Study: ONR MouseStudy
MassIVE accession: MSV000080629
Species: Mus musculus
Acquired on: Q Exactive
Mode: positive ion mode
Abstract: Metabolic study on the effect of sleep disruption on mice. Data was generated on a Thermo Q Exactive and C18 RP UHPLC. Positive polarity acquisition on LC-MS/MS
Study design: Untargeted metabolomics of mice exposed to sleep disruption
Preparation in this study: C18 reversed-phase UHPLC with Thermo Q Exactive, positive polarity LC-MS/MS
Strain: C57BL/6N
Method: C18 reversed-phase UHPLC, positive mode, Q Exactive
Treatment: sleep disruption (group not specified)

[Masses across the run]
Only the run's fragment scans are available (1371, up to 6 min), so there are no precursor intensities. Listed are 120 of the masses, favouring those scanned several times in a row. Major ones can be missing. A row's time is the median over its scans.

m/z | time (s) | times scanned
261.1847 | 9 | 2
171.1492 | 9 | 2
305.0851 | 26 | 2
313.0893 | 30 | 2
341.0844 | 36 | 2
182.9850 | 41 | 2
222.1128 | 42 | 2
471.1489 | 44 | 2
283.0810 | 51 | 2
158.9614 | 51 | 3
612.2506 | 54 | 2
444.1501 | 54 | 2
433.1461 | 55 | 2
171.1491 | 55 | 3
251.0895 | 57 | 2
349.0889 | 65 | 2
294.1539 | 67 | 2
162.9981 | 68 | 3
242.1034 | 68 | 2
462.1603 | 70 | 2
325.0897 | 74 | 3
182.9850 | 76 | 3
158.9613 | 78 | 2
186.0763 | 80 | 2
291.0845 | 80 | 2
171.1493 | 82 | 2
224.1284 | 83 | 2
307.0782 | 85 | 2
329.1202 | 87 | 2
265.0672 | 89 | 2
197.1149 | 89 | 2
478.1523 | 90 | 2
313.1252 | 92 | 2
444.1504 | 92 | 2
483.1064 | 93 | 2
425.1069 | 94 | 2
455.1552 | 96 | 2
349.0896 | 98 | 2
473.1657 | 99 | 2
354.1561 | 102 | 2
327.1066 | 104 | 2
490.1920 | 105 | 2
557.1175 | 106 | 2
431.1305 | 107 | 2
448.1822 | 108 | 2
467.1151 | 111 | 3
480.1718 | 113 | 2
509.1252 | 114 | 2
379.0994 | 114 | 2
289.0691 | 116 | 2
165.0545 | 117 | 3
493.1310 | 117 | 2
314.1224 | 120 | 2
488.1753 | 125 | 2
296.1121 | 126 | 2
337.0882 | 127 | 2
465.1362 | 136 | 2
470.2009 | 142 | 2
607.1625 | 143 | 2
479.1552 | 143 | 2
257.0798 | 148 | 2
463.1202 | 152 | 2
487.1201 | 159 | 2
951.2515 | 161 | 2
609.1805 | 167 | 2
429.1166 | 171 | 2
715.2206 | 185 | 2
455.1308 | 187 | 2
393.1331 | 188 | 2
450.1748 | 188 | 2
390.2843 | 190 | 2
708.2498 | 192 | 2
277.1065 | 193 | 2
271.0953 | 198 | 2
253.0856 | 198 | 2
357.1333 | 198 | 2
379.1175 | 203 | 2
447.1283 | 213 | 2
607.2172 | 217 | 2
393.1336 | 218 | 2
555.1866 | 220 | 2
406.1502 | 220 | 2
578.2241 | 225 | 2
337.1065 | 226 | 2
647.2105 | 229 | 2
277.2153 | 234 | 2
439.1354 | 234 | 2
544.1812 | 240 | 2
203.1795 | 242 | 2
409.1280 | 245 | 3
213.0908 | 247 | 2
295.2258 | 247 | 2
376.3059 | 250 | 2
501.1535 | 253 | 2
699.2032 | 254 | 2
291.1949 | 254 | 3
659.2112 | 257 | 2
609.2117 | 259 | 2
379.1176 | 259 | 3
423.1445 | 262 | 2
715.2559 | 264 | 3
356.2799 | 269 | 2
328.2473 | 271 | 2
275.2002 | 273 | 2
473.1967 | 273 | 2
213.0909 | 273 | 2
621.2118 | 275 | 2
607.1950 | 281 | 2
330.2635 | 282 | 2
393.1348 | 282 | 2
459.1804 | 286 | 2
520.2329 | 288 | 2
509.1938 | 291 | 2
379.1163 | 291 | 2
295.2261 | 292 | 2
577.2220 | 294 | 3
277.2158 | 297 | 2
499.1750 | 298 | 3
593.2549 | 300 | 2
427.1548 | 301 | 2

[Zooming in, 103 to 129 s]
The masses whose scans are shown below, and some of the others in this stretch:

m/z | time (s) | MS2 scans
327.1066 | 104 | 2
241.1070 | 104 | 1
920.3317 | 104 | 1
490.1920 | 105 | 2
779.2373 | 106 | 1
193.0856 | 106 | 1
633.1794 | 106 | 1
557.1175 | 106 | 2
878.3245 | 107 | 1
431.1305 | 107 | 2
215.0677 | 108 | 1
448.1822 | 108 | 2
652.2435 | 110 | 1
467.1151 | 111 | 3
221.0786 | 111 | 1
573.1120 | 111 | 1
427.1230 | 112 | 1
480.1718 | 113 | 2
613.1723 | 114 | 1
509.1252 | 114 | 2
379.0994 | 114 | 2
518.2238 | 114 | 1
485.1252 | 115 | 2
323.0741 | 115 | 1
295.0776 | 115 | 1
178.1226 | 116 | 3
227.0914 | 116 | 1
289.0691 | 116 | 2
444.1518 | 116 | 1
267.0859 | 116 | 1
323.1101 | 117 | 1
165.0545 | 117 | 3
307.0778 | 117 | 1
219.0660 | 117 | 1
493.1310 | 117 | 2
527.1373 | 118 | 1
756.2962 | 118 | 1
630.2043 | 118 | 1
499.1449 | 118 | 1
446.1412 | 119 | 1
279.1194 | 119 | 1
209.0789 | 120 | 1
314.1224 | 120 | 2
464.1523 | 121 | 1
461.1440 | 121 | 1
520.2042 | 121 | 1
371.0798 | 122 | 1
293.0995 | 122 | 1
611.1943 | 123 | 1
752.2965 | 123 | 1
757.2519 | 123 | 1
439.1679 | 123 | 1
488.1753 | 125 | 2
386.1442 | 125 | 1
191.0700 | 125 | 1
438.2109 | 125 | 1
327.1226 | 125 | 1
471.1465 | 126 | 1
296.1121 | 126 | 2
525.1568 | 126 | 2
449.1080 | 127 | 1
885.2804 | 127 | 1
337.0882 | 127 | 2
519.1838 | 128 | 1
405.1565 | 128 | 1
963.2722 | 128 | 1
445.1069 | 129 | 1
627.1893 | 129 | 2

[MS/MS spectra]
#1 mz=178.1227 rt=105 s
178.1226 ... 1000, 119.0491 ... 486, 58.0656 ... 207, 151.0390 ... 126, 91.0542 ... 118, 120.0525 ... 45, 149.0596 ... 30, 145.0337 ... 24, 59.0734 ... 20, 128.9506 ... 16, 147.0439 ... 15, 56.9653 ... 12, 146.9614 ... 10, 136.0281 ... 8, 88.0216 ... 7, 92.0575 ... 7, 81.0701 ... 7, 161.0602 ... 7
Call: Ion formula C11H16NO+; adduct and structure open. A better scan would help confirm this.
Peak formulas, by exact mass:
- 58.0656 = C3H8N+
- 91.0542 = C7H7+ (C4H9NO lost)
- 119.0491 = C8H7O+ (C3H9N lost)
- 178.1226 = precursor
Structure candidates for C11H16NO [M]+, most likely first:
- (3-formylphenyl)methyl-trimethylazanium, C[N+](C)(C)Cc1cccc(C=O)c1, p=7%
- (2-formylphenyl)methyl-trimethylazanium, C[N+](C)(C)Cc1ccccc1C=O, p=4%
- other, p=89%

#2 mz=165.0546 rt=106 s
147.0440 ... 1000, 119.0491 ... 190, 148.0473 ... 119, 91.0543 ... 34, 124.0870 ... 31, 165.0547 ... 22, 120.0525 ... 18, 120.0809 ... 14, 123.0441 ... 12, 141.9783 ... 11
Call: Ion formula C9H9O3+; adduct and structure open. Class: Cinnamic acids and derivatives.
Peak formulas, by exact mass:
- 119.0491 = C8H7O+ (CH2O2 lost)
- 165.0547 = precursor

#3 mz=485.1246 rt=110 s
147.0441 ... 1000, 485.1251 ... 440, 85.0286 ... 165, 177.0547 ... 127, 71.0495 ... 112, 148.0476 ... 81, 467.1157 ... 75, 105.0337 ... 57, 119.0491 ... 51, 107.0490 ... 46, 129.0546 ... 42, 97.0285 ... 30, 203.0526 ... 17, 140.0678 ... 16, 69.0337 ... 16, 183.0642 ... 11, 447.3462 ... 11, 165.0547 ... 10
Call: C19H26NaO13+; most likely C19H26O13 as [M+Na]+. No structure assigned. Another ion of the same compound would help confirm this.
Peak formulas, by exact mass:
- 71.0495 = C4H7O+
- 85.0286 = C4H5O2+
- 105.0337 = C7H5O+
- 107.0490 = C7H7O+
- 119.0491 = C8H7O+
- 129.0546 = C6H9O3+
- 177.0547 = C10H9O3+
- 467.1157 = C19H24NaO12+ (H2O lost)
- 485.1251 = precursor

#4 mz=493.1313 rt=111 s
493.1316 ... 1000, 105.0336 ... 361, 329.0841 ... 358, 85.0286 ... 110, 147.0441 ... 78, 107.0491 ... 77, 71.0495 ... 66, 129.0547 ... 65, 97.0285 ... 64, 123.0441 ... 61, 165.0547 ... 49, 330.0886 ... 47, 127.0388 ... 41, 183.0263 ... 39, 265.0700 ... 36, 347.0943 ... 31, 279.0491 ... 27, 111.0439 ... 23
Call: C21H26NaO12+; most likely C21H26O12 as [M+Na]+. No structure assigned. Class: Cinnamic acids and derivatives.
Peak formulas, by exact mass:
- 71.0495 = C4H7O+
- 85.0286 = C4H5O2+
- 97.0285 = C5H5O2+
- 105.0336 = C7H5O+
- 107.0491 = C7H7O+
- 111.0439 = C6H7O2+
- 123.0441 = C7H7O2+
- 127.0388 = C6H7O3+
- 129.0547 = C6H9O3+
- 165.0547 = C9H9O3+
- 183.0263 = C6H8NaO5+
- 329.0841 = C12H18NaO9+
- 347.0943 = C12H20NaO10+
- 493.1316 = precursor

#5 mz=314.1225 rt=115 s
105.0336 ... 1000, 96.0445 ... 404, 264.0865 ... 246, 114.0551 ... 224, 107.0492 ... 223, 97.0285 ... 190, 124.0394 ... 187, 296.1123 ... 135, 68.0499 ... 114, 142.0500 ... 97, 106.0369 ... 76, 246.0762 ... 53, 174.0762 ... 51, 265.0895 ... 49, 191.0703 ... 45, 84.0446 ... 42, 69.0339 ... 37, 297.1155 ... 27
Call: C14H20NO7+; most likely C14H19NO7 as [M+H]+. No structure assigned.
Peak formulas, by exact mass:
- 68.0499 = C4H6N+
- 84.0446 = C4H6NO+
- 96.0445 = C5H6NO+
- 97.0285 = C5H5O2+
- 105.0336 = C7H5O+
- 107.0492 = C7H7O+
- 114.0551 = C5H8NO2+
- 124.0394 = C6H6NO2+
- 142.0500 = C6H8NO3+
- 174.0762 = C7H12NO4+
- 191.0703 = C11H11O3+
- 246.0762 = C13H12NO4+
- 264.0865 = C13H14NO5+
- 296.1123 = C14H18NO6+ (H2O lost)

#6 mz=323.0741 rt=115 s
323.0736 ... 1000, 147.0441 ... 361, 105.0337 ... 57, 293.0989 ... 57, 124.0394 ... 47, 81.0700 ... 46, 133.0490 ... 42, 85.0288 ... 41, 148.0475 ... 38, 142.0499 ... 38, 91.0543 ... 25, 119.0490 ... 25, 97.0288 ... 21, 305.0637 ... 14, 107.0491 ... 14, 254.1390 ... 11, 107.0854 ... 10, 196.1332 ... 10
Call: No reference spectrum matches. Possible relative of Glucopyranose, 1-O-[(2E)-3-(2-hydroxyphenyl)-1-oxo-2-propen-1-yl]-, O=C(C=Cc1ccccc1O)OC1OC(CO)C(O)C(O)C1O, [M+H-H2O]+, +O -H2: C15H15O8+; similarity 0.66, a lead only. Formula candidates: C9H16N4O7P+ 0.15. Fragments with one fitting formula: 142.0499 C6H8NO3+, 91.0543 C7H7+, 85.0288 C4H5O2+, 81.0700 C6H9+.

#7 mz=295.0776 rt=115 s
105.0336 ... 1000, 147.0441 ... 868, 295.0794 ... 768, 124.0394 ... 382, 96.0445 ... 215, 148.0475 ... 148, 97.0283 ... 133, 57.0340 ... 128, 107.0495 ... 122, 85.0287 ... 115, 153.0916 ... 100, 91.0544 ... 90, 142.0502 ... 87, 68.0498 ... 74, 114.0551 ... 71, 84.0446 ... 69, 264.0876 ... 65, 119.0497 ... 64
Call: C12H16NaO7+; most likely C12H16O7 as [M+Na]+. No structure assigned. A better scan would help confirm this.
Peak formulas, by exact mass:
- 57.0340 = C3H5O+
- 85.0287 = C4H5O2+
- 91.0544 = C7H7+
- 97.0283 = C5H5O2+
- 105.0336 = C7H5O+
- 107.0495 = C7H7O+
- 119.0497 = C8H7O+
- 153.0916 = C9H13O2+
- 295.0794 = precursor

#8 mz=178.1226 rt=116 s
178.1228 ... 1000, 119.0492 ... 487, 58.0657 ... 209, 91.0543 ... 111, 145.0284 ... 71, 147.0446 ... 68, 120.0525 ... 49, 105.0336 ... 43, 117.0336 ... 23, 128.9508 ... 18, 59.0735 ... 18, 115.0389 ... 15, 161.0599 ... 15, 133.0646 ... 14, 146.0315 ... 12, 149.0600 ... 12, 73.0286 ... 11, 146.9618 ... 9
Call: Ion formula C11H16NO+; adduct and structure open.
Peak formulas, by exact mass:
- 58.0657 = C3H8N+
- 91.0543 = C7H7+ (C4H9NO lost)
- 105.0336 = C7H5O+ (C4H11N lost)
- 119.0492 = C8H7O+ (C3H9N lost)
- 178.1228 = precursor
Structure candidates for C11H16NO [M]+, most likely first:
- (2-formylphenyl)methyl-trimethylazanium, C[N+](C)(C)Cc1ccccc1C=O, p=16%
- trimethyl(phenacyl)azanium, C[N+](C)(C)CC(=O)c1ccccc1, p=9%
- (3-formylphenyl)methyl-trimethylazanium, C[N+](C)(C)Cc1cccc(C=O)c1, p=6%
- other, p=69%

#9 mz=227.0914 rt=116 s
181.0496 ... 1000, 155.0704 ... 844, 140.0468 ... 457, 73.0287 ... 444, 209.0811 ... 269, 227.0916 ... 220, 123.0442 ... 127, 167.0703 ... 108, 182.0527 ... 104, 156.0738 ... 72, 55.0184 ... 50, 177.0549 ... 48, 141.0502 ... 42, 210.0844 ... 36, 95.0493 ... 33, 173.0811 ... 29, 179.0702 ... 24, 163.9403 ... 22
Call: Likely COc1cc(C(=O)CCO)cc(OC)c1O (C11H14O5, [M+H]+). Class: Organooxygen compounds.
Peak formulas, by exact mass:
- 55.0184 = C3H3O+
- 73.0287 = C3H5O2+
- 123.0442 = C7H7O2+
- 140.0468 = C7H8O3+•
- 155.0704 = C8H11O3+ (C3H4O2 lost)
- 167.0703 = C9H11O3+ (C2H4O2 lost)
- 177.0549 = C10H9O3+
- 181.0496 = C9H9O4+ (C2H6O lost)
- 209.0811 = C11H13O4+ (H2O lost)
- 227.0916 = precursor
Structure candidates for C11H14O5 [M+H]+, most likely first:
- COc1cc(C(=O)CCO)cc(OC)c1O, p=73%
- other, p=27%

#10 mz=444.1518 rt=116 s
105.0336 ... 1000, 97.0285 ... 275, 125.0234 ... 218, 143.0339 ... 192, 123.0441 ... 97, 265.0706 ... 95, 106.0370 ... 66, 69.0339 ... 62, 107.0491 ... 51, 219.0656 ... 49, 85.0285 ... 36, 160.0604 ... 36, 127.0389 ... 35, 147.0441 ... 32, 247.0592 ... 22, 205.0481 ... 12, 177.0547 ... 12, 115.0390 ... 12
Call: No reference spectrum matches. Formula candidates: C19H26NO11+ 0.15. Fragments with one fitting formula: 69.0339 C4H5O+.

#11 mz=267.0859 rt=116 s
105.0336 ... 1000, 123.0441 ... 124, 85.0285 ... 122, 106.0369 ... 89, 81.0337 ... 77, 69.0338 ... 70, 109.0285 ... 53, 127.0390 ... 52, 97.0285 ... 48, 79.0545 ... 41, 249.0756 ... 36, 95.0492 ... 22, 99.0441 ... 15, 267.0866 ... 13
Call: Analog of 4,6-O-Benzylidene-D-glucopyranose (OC1OC2COC(c3ccccc3)OC2C(O)C1O); mass difference -2.0157, -H2. 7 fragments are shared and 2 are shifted. Likely C13H14O6, observed as [M+H]+. Treat the relationship as a lead only.
Peak formulas, by exact mass:
- 69.0338 = C4H5O+
- 79.0545 = C6H7+
- 81.0337 = C5H5O+
- 85.0285 = C4H5O2+
- 97.0285 = C5H5O2+
- 99.0441 = C5H7O2+
- 105.0336 = C7H5O+
- 127.0390 = C6H7O3+
- 249.0756 = C13H13O5+ (H2O lost)
- 267.0866 = precursor

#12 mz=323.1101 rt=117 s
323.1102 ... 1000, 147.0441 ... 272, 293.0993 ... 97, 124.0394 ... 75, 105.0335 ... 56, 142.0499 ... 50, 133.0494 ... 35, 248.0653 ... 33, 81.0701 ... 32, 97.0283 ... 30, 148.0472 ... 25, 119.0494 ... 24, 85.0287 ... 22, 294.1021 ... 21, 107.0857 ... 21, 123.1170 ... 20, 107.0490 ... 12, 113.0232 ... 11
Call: C14H20NaO7+; most likely C14H20O7 as [M+Na]+. No structure assigned. Another ion of the same compound would help confirm this.
Peak formulas, by exact mass:
- 81.0701 = C6H9+
- 85.0287 = C4H5O2+
- 97.0283 = C5H5O2+
- 105.0335 = C7H5O+
- 107.0490 = C7H7O+
- 107.0857 = C8H11+
- 113.0232 = C5H5O3+
- 119.0494 = C8H7O+
- 123.1170 = C9H15+
- 133.0494 = C5H9O4+
- 248.0653 = C11H13NaO5+•
- 293.0993 = C13H18NaO6+ (CH2O lost)
- 323.1102 = precursor

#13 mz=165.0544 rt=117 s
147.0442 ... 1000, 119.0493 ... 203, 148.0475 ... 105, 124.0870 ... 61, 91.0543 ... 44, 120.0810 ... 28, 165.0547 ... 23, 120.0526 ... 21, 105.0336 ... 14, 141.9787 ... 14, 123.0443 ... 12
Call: C9H8O3, seen as [M+H]+. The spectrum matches p-coumaric acid, O=C(O)C=Cc1ccc(O)cc1 (MSI level 2). Compound class: Phenylpropanoids and polyketides / Cinnamic acids and derivatives.
Peak formulas, by exact mass:
- 91.0543 = C7H7+ benzyl/tropylium
- 119.0493 = C8H7O+ (CH2O2 lost)
- 123.0443 = C7H7O2+ (C2H2O lost)
- 165.0547 = precursor

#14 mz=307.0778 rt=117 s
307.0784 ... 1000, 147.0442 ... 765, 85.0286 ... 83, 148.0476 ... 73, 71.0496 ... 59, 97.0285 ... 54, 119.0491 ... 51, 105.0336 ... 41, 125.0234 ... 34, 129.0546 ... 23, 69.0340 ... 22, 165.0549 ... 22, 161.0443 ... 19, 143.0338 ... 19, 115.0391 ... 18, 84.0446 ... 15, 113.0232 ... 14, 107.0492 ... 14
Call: Ion formula probably C13H16NaO7+. Another ion of the same compound would help confirm this.
Peak formulas, by exact mass:
- 71.0496 = C4H7O+
- 85.0286 = C4H5O2+
- 97.0285 = C5H5O2+
- 105.0336 = C7H5O+
- 119.0491 = C8H7O+
- 125.0234 = C6H5O3+
- 307.0784 = precursor

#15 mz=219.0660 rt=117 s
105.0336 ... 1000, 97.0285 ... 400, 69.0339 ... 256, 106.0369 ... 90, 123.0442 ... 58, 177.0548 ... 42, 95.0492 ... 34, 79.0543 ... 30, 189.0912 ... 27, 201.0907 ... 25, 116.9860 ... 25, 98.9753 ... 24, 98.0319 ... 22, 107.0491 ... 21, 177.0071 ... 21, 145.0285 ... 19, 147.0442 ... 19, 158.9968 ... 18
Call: C12H11O4+; most likely C12H10O4 as [M+H]+. No structure assigned.
Peak formulas, by exact mass:
- 69.0339 = C4H5O+
- 97.0285 = C5H5O2+
- 105.0336 = C7H5O+
- 123.0442 = C7H7O2+ (C5H4O2 lost)
- 177.0548 = C10H9O3+ (C2H2O lost)
Structure candidates for C12H10O4 [M+H]+, most likely first:
- (5-oxo-2H-pyran-2-yl) benzoate, O=C1C=CC(OC(=O)c2ccccc2)OC1, p=35%
- (4-oxo-2,3-dihydropyran-3-yl) benzoate, O=C(OC1COC=CC1=O)c1ccccc1, p=6%
- (5-oxo-2H-furan-2-yl)methyl benzoate, O=C1C=CC(COC(=O)c2ccccc2)O1, p=4%
- other, p=55%

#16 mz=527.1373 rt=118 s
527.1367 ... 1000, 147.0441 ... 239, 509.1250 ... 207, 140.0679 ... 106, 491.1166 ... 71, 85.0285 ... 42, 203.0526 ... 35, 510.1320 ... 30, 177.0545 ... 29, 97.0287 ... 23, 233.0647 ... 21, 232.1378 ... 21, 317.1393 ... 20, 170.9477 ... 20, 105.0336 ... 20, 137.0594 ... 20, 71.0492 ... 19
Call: Ion formula probably C21H28NaO14+.
Peak formulas, by exact mass:
- 71.0492 = C4H7O+
- 85.0285 = C4H5O2+
- 97.0287 = C5H5O2+
- 105.0336 = C7H5O+
- 137.0594 = C8H9O2+
- 177.0545 = C10H9O3+
- 203.0526 = C6H12NaO6+
- 317.1393 = C18H21O5+
- 509.1250 = C21H26NaO13+ (H2O lost)
- 510.1320 = C21H27NaO13+•
- 527.1367 = precursor

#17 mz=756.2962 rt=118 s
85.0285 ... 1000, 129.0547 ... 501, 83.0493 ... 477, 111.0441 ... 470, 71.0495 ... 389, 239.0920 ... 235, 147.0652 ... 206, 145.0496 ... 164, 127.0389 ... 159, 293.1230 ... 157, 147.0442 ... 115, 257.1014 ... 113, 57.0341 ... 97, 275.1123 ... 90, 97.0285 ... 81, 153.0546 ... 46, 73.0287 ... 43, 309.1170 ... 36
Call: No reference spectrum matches. No confident formula. Fragments with one fitting formula: 85.0285 C4H5O2+, 71.0495 C4H7O+, 57.0341 C3H5O+.

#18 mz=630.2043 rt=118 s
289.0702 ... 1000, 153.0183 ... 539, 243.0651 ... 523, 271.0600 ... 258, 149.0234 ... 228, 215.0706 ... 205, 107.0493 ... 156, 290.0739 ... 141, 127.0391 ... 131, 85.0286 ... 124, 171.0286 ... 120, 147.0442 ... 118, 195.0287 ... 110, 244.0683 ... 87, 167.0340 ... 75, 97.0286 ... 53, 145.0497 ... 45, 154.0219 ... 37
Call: C27H36NO16+; most likely C27H32O16 as [M+NH4]+. No structure assigned. Class: Flavonoids.
Peak formulas, by exact mass:
- 85.0286 = C4H5O2+
- 97.0286 = C5H5O2+
- 107.0493 = C7H7O+
- 127.0391 = C6H7O3+
- 145.0497 = C6H9O4+
- 149.0234 = C8H5O3+
- 153.0183 = C7H5O4+
- 167.0340 = C8H7O4+
- 171.0286 = C7H7O5+
- 195.0287 = C9H7O5+
- 215.0706 = C13H11O3+
- 243.0651 = C14H11O4+
- 271.0600 = C15H11O5+
- 289.0702 = C15H13O6+

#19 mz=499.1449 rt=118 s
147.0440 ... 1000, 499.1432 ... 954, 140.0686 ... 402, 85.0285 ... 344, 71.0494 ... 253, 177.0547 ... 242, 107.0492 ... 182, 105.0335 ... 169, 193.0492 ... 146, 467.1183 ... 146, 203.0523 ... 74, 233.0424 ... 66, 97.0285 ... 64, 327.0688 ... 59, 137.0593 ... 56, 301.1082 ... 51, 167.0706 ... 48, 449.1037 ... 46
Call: Ion formula probably C22H27O13+.
Peak formulas, by exact mass:
- 71.0494 = C4H7O+
- 85.0285 = C4H5O2+
- 97.0285 = C5H5O2+
- 105.0335 = C7H5O+
- 107.0492 = C7H7O+
- 137.0593 = C8H9O2+
- 167.0706 = C9H11O3+
- 177.0547 = C10H9O3+
- 193.0492 = C10H9O4+
- 301.1082 = C17H17O5+
- 467.1183 = C21H23O12+ (CH4O lost)
- 499.1432 = precursor

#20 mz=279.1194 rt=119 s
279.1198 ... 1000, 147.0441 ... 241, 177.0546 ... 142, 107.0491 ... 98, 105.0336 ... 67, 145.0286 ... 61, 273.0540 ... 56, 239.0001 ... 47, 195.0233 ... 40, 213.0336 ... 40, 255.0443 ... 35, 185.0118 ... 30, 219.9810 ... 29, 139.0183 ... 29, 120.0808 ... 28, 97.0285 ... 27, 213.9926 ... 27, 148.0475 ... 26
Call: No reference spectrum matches. No confident formula.

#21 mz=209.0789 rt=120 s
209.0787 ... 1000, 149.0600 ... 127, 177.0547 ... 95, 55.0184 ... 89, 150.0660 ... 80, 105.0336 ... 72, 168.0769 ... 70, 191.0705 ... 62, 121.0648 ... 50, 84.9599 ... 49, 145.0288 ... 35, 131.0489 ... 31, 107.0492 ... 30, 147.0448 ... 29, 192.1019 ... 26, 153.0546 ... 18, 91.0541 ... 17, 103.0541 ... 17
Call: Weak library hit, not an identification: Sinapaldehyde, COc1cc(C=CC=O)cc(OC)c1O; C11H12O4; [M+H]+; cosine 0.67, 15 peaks. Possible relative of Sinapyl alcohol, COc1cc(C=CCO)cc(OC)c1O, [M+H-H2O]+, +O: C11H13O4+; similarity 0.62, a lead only. No confident formula. Fragments with one fitting formula: 103.0541 C8H7+, 91.0541 C7H7+, 55.0184 C3H3O+.

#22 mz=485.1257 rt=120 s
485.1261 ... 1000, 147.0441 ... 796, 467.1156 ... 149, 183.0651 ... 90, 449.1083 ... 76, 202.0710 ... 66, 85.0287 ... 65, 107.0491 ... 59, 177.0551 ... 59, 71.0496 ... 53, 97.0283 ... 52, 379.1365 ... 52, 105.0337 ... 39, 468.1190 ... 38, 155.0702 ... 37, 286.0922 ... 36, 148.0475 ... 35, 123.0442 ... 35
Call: C19H26NaO13+; most likely C19H26O13 as [M+Na]+. No structure assigned. Another ion of the same compound would help confirm this.
Peak formulas, by exact mass:
- 71.0496 = C4H7O+
- 85.0287 = C4H5O2+
- 97.0283 = C5H5O2+
- 105.0337 = C7H5O+
- 107.0491 = C7H7O+
- 123.0442 = C7H7O2+
- 155.0702 = C8H11O3+
- 177.0551 = C10H9O3+
- 183.0651 = C9H11O4+
- 379.1365 = C17H24NaO8+
- 467.1156 = C19H24NaO12+ (H2O lost)
- 485.1261 = precursor

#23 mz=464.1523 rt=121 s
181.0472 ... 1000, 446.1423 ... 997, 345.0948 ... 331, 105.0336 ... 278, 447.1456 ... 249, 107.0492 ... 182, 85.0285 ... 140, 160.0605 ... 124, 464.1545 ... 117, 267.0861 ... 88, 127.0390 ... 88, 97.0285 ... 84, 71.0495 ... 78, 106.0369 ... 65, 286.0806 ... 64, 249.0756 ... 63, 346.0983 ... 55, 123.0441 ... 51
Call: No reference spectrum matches. Formula candidates: C17H26N3O12+ 0.18. Mass differences fit H2O to 446.1423. Fragments with one fitting formula: 85.0285 C4H5O2+, 71.0495 C4H7O+.

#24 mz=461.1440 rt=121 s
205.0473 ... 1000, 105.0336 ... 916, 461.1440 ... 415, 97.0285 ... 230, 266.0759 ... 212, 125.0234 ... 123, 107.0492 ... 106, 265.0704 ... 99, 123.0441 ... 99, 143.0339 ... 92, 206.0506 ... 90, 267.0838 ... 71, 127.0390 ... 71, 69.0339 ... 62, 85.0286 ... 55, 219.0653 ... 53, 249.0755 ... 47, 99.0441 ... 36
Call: Ion formula probably C21H26NaO10+. The call may need more than this one scan.
Peak formulas, by exact mass:
- 69.0339 = C4H5O+
- 85.0286 = C4H5O2+
- 97.0285 = C5H5O2+
- 105.0336 = C7H5O+
- 107.0492 = C7H7O+
- 123.0441 = C7H7O2+
- 125.0234 = C6H5O3+
- 127.0390 = C6H7O3+
- 143.0339 = C6H7O4+
- 205.0473 = C9H10NaO4+
- 219.0653 = C12H11O4+
- 249.0755 = C13H13O5+
- 265.0704 = C13H13O6+
- 266.0759 = C11H15NaO6+•
- 267.0838 = C11H16NaO6+
- 461.1440 = precursor

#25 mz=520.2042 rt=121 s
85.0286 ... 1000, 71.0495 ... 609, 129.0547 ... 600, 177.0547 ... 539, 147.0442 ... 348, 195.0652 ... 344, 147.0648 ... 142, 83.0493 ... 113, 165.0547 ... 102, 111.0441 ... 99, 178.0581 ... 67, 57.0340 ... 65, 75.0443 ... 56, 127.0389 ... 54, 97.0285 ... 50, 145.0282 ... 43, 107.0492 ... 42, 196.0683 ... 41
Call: C22H34NO13+; most likely C22H30O13 as [M+NH4]+. No structure assigned.
Peak formulas, by exact mass:
- 57.0340 = C3H5O+
- 71.0495 = C4H7O+
- 75.0443 = C3H7O2+
- 83.0493 = C5H7O+
- 85.0286 = C4H5O2+
- 97.0285 = C5H5O2+
- 107.0492 = C7H7O+
- 111.0441 = C6H7O2+
- 127.0389 = C6H7O3+
- 129.0547 = C6H9O3+
- 145.0282 = C9H5O2+
- 147.0648 = C6H11O4+
- 165.0547 = C9H9O3+
- 177.0547 = C10H9O3+
- 195.0652 = C10H11O4+

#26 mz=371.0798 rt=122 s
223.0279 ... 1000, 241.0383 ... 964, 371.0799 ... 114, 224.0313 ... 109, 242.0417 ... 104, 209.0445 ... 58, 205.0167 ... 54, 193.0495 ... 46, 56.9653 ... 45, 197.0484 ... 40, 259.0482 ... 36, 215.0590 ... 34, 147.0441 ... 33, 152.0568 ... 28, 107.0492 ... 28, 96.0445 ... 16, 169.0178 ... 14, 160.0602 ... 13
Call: Likely metal adduct ion.

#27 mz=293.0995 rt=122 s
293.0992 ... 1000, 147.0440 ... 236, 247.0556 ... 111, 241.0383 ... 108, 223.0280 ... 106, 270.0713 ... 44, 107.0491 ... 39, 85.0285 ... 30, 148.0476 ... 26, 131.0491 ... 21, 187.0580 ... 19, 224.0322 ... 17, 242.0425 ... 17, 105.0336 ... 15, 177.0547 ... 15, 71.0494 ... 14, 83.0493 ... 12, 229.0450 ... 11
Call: Ion formula probably C13H18NaO6+.

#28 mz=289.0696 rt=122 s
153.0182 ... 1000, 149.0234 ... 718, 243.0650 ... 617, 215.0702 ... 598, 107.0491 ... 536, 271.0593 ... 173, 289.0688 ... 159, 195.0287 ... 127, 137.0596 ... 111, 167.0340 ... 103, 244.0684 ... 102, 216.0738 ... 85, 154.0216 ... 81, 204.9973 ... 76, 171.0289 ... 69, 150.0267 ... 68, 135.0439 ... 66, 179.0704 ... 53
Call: Elutes with scan 11, and the two masses fit one molecule, C13H14O6, as [M+H]+ there and [M+Na]+ here. Without that clue: C15H12O6, seen as [M+H]+. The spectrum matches Dihydrokaempferol, O=C1c2c(O)cc(O)cc2OC(c2ccc(O)cc2)C1O (MSI level 2). Class: Phenylpropanoids and polyketides / Flavonoids.
Peak formulas, by exact mass:
- 107.0491 = C7H7O+
- 135.0439 = C8H7O2+
- 149.0234 = C8H5O3+
- 153.0182 = C7H5O4+
- 167.0340 = C8H7O4+
- 195.0287 = C9H7O5+ (C6H6O lost)
- 215.0702 = C13H11O3+ (C2H2O3 lost)
- 243.0650 = C14H11O4+ (CH2O2 lost)
- 271.0593 = C15H11O5+ (H2O lost)
- 289.0688 = precursor

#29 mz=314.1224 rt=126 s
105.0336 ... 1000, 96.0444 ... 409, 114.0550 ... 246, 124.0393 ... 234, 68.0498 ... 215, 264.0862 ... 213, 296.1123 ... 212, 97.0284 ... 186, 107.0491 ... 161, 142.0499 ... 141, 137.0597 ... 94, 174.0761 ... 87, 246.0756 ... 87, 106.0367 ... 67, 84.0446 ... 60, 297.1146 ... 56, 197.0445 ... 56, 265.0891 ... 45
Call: C14H20NO7+; most likely C14H19NO7 as [M+H]+. No structure assigned.
Peak formulas, by exact mass:
- 68.0498 = C4H6N+
- 84.0446 = C4H6NO+
- 96.0444 = C5H6NO+
- 97.0284 = C5H5O2+
- 105.0336 = C7H5O+
- 107.0491 = C7H7O+
- 114.0550 = C5H8NO2+
- 124.0393 = C6H6NO2+
- 137.0597 = C8H9O2+
- 142.0499 = C6H8NO3+
- 174.0761 = C7H12NO4+
- 197.0445 = C9H9O5+
- 246.0756 = C13H12NO4+
- 264.0862 = C13H14NO5+
- 296.1123 = C14H18NO6+ (H2O lost)

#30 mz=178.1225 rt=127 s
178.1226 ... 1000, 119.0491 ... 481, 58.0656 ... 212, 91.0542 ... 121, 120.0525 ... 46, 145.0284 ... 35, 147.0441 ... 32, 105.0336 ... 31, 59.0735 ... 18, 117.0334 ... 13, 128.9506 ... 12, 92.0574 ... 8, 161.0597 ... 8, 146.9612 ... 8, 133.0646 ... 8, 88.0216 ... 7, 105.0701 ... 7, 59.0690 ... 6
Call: Ion formula C11H16NO+; adduct and structure open. Class: Benzene and substituted derivatives.
Peak formulas, by exact mass:
- 58.0656 = C3H8N+
- 91.0542 = C7H7+ (C4H9NO lost)
- 105.0336 = C7H5O+ (C4H11N lost)
- 119.0491 = C8H7O+ (C3H9N lost)
- 178.1226 = precursor
Structure candidates for C11H16NO [M]+, most likely first:
- (3-formylphenyl)methyl-trimethylazanium, C[N+](C)(C)Cc1cccc(C=O)c1, p=34%
- (2-formylphenyl)methyl-trimethylazanium, C[N+](C)(C)Cc1ccccc1C=O, p=27%
- trimethyl(phenacyl)azanium, C[N+](C)(C)CC(=O)c1ccccc1, p=16%
- (4-formylphenyl)methyl-trimethylazanium, C[N+](C)(C)Cc1ccc(C=O)cc1, p=4%
- other, p=19%

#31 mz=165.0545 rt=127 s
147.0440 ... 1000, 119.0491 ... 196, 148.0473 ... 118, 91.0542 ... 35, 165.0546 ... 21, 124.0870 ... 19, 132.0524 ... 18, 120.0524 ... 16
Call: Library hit: p-coumaric acid; C9H8O3; [M+H]+; O=C(O)C=Cc1ccc(O)cc1. Belongs to Cinnamic acids and derivatives.
Peak formulas, by exact mass:
- 91.0542 = C7H7+ benzyl/tropylium
- 119.0491 = C8H7O+ (CH2O2 lost)
- 165.0546 = precursor

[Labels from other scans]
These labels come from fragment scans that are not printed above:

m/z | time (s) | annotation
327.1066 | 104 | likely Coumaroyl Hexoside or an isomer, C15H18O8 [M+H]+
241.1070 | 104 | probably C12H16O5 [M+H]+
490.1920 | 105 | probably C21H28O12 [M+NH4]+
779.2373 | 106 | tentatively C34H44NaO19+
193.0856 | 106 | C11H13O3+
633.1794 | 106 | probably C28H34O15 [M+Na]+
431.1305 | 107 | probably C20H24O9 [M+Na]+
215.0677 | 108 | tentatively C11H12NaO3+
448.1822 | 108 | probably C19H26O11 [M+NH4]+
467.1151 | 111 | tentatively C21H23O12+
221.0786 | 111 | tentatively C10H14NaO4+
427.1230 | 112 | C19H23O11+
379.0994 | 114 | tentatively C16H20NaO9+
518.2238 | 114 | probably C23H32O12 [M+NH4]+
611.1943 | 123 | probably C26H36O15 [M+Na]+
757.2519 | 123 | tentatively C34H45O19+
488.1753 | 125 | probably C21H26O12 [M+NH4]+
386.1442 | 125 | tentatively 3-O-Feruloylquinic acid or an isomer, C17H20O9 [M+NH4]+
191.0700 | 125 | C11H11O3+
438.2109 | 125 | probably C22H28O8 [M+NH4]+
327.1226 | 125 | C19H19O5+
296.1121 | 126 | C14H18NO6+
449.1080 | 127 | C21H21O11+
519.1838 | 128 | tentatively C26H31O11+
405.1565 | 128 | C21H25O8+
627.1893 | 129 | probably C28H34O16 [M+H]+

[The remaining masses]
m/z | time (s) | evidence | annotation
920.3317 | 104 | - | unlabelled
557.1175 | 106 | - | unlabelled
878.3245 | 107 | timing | probably [2M+NH4]+ of the molecule that gives 448.1822 (C19H26O11)
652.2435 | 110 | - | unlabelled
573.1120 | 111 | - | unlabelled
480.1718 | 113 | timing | probably [M+NH4]+ of the molecule that gives 485.1252 (C19H26O13)
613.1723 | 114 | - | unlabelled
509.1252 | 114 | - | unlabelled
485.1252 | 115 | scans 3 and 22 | probably C19H26O13 [M+Na]+
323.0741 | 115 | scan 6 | unlabelled
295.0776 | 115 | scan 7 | probably C12H16O7 [M+Na]+
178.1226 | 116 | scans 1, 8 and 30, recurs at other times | probably C11H16NO+ (perhaps background, or a peak's tail)
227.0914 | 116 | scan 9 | likely COc1cc(C(=O)CCO)cc(OC)c1O, C11H14O5 [M+H]+
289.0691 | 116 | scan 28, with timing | putatively Dihydrokaempferol, C15H12O6 [M+H]+, though it may just be [M+Na]+ of the molecule that gives 267.0859 (C13H14O6)
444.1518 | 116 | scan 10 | unlabelled
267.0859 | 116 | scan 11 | probably C13H14O6 [M+H]+
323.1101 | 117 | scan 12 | probably C14H20O7 [M+Na]+
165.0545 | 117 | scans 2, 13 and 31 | putatively p-coumaric acid, C9H8O3 [M+H]+
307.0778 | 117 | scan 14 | tentatively C13H16NaO7+
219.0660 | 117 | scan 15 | probably C12H10O4 [M+H]+
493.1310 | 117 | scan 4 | probably C21H26O12 [M+Na]+
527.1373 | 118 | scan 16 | tentatively C21H28NaO14+
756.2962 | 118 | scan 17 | unlabelled
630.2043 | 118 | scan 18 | probably C27H32O16 [M+NH4]+
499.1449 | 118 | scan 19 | tentatively C22H27O13+
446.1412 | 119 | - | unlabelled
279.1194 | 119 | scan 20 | unlabelled
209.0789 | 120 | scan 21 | unlabelled
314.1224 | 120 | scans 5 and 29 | probably C14H19NO7 [M+H]+
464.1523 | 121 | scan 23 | unlabelled
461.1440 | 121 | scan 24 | tentatively C21H26NaO10+
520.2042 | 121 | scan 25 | probably C22H30O13 [M+NH4]+
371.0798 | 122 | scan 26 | probably a metal adduct ion
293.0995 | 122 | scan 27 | tentatively C13H18NaO6+
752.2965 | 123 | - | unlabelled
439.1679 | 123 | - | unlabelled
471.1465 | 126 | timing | probably [M+H]+ of the molecule that gives 488.1753 (C21H26O12)
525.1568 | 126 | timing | probably [M+Na]+ of the molecule that gives 520.2042 (C22H30O13)
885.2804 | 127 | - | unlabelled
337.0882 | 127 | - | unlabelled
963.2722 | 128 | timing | probably [2M+Na]+ of the molecule that gives 488.1753 (C21H26O12)
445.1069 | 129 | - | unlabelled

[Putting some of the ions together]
- At 108 s, 2 masses probably come from one molecule, C19H26O11: 448.1822 [M+NH4]+ and 878.3245 [2M+NH4]+.
- At 115 s, 2 masses probably come from one molecule, C19H26O13: 485.1252 [M+Na]+ and 480.1718 [M+NH4]+.
- At 121 s, 2 masses probably come from one molecule, C22H30O13: 520.2042 [M+NH4]+ and 525.1568 [M+Na]+.
- At 125 s, 3 masses probably come from one molecule, C21H26O12: 488.1753 [M+NH4]+, 471.1465 [M+H]+ and 963.2722 [2M+Na]+.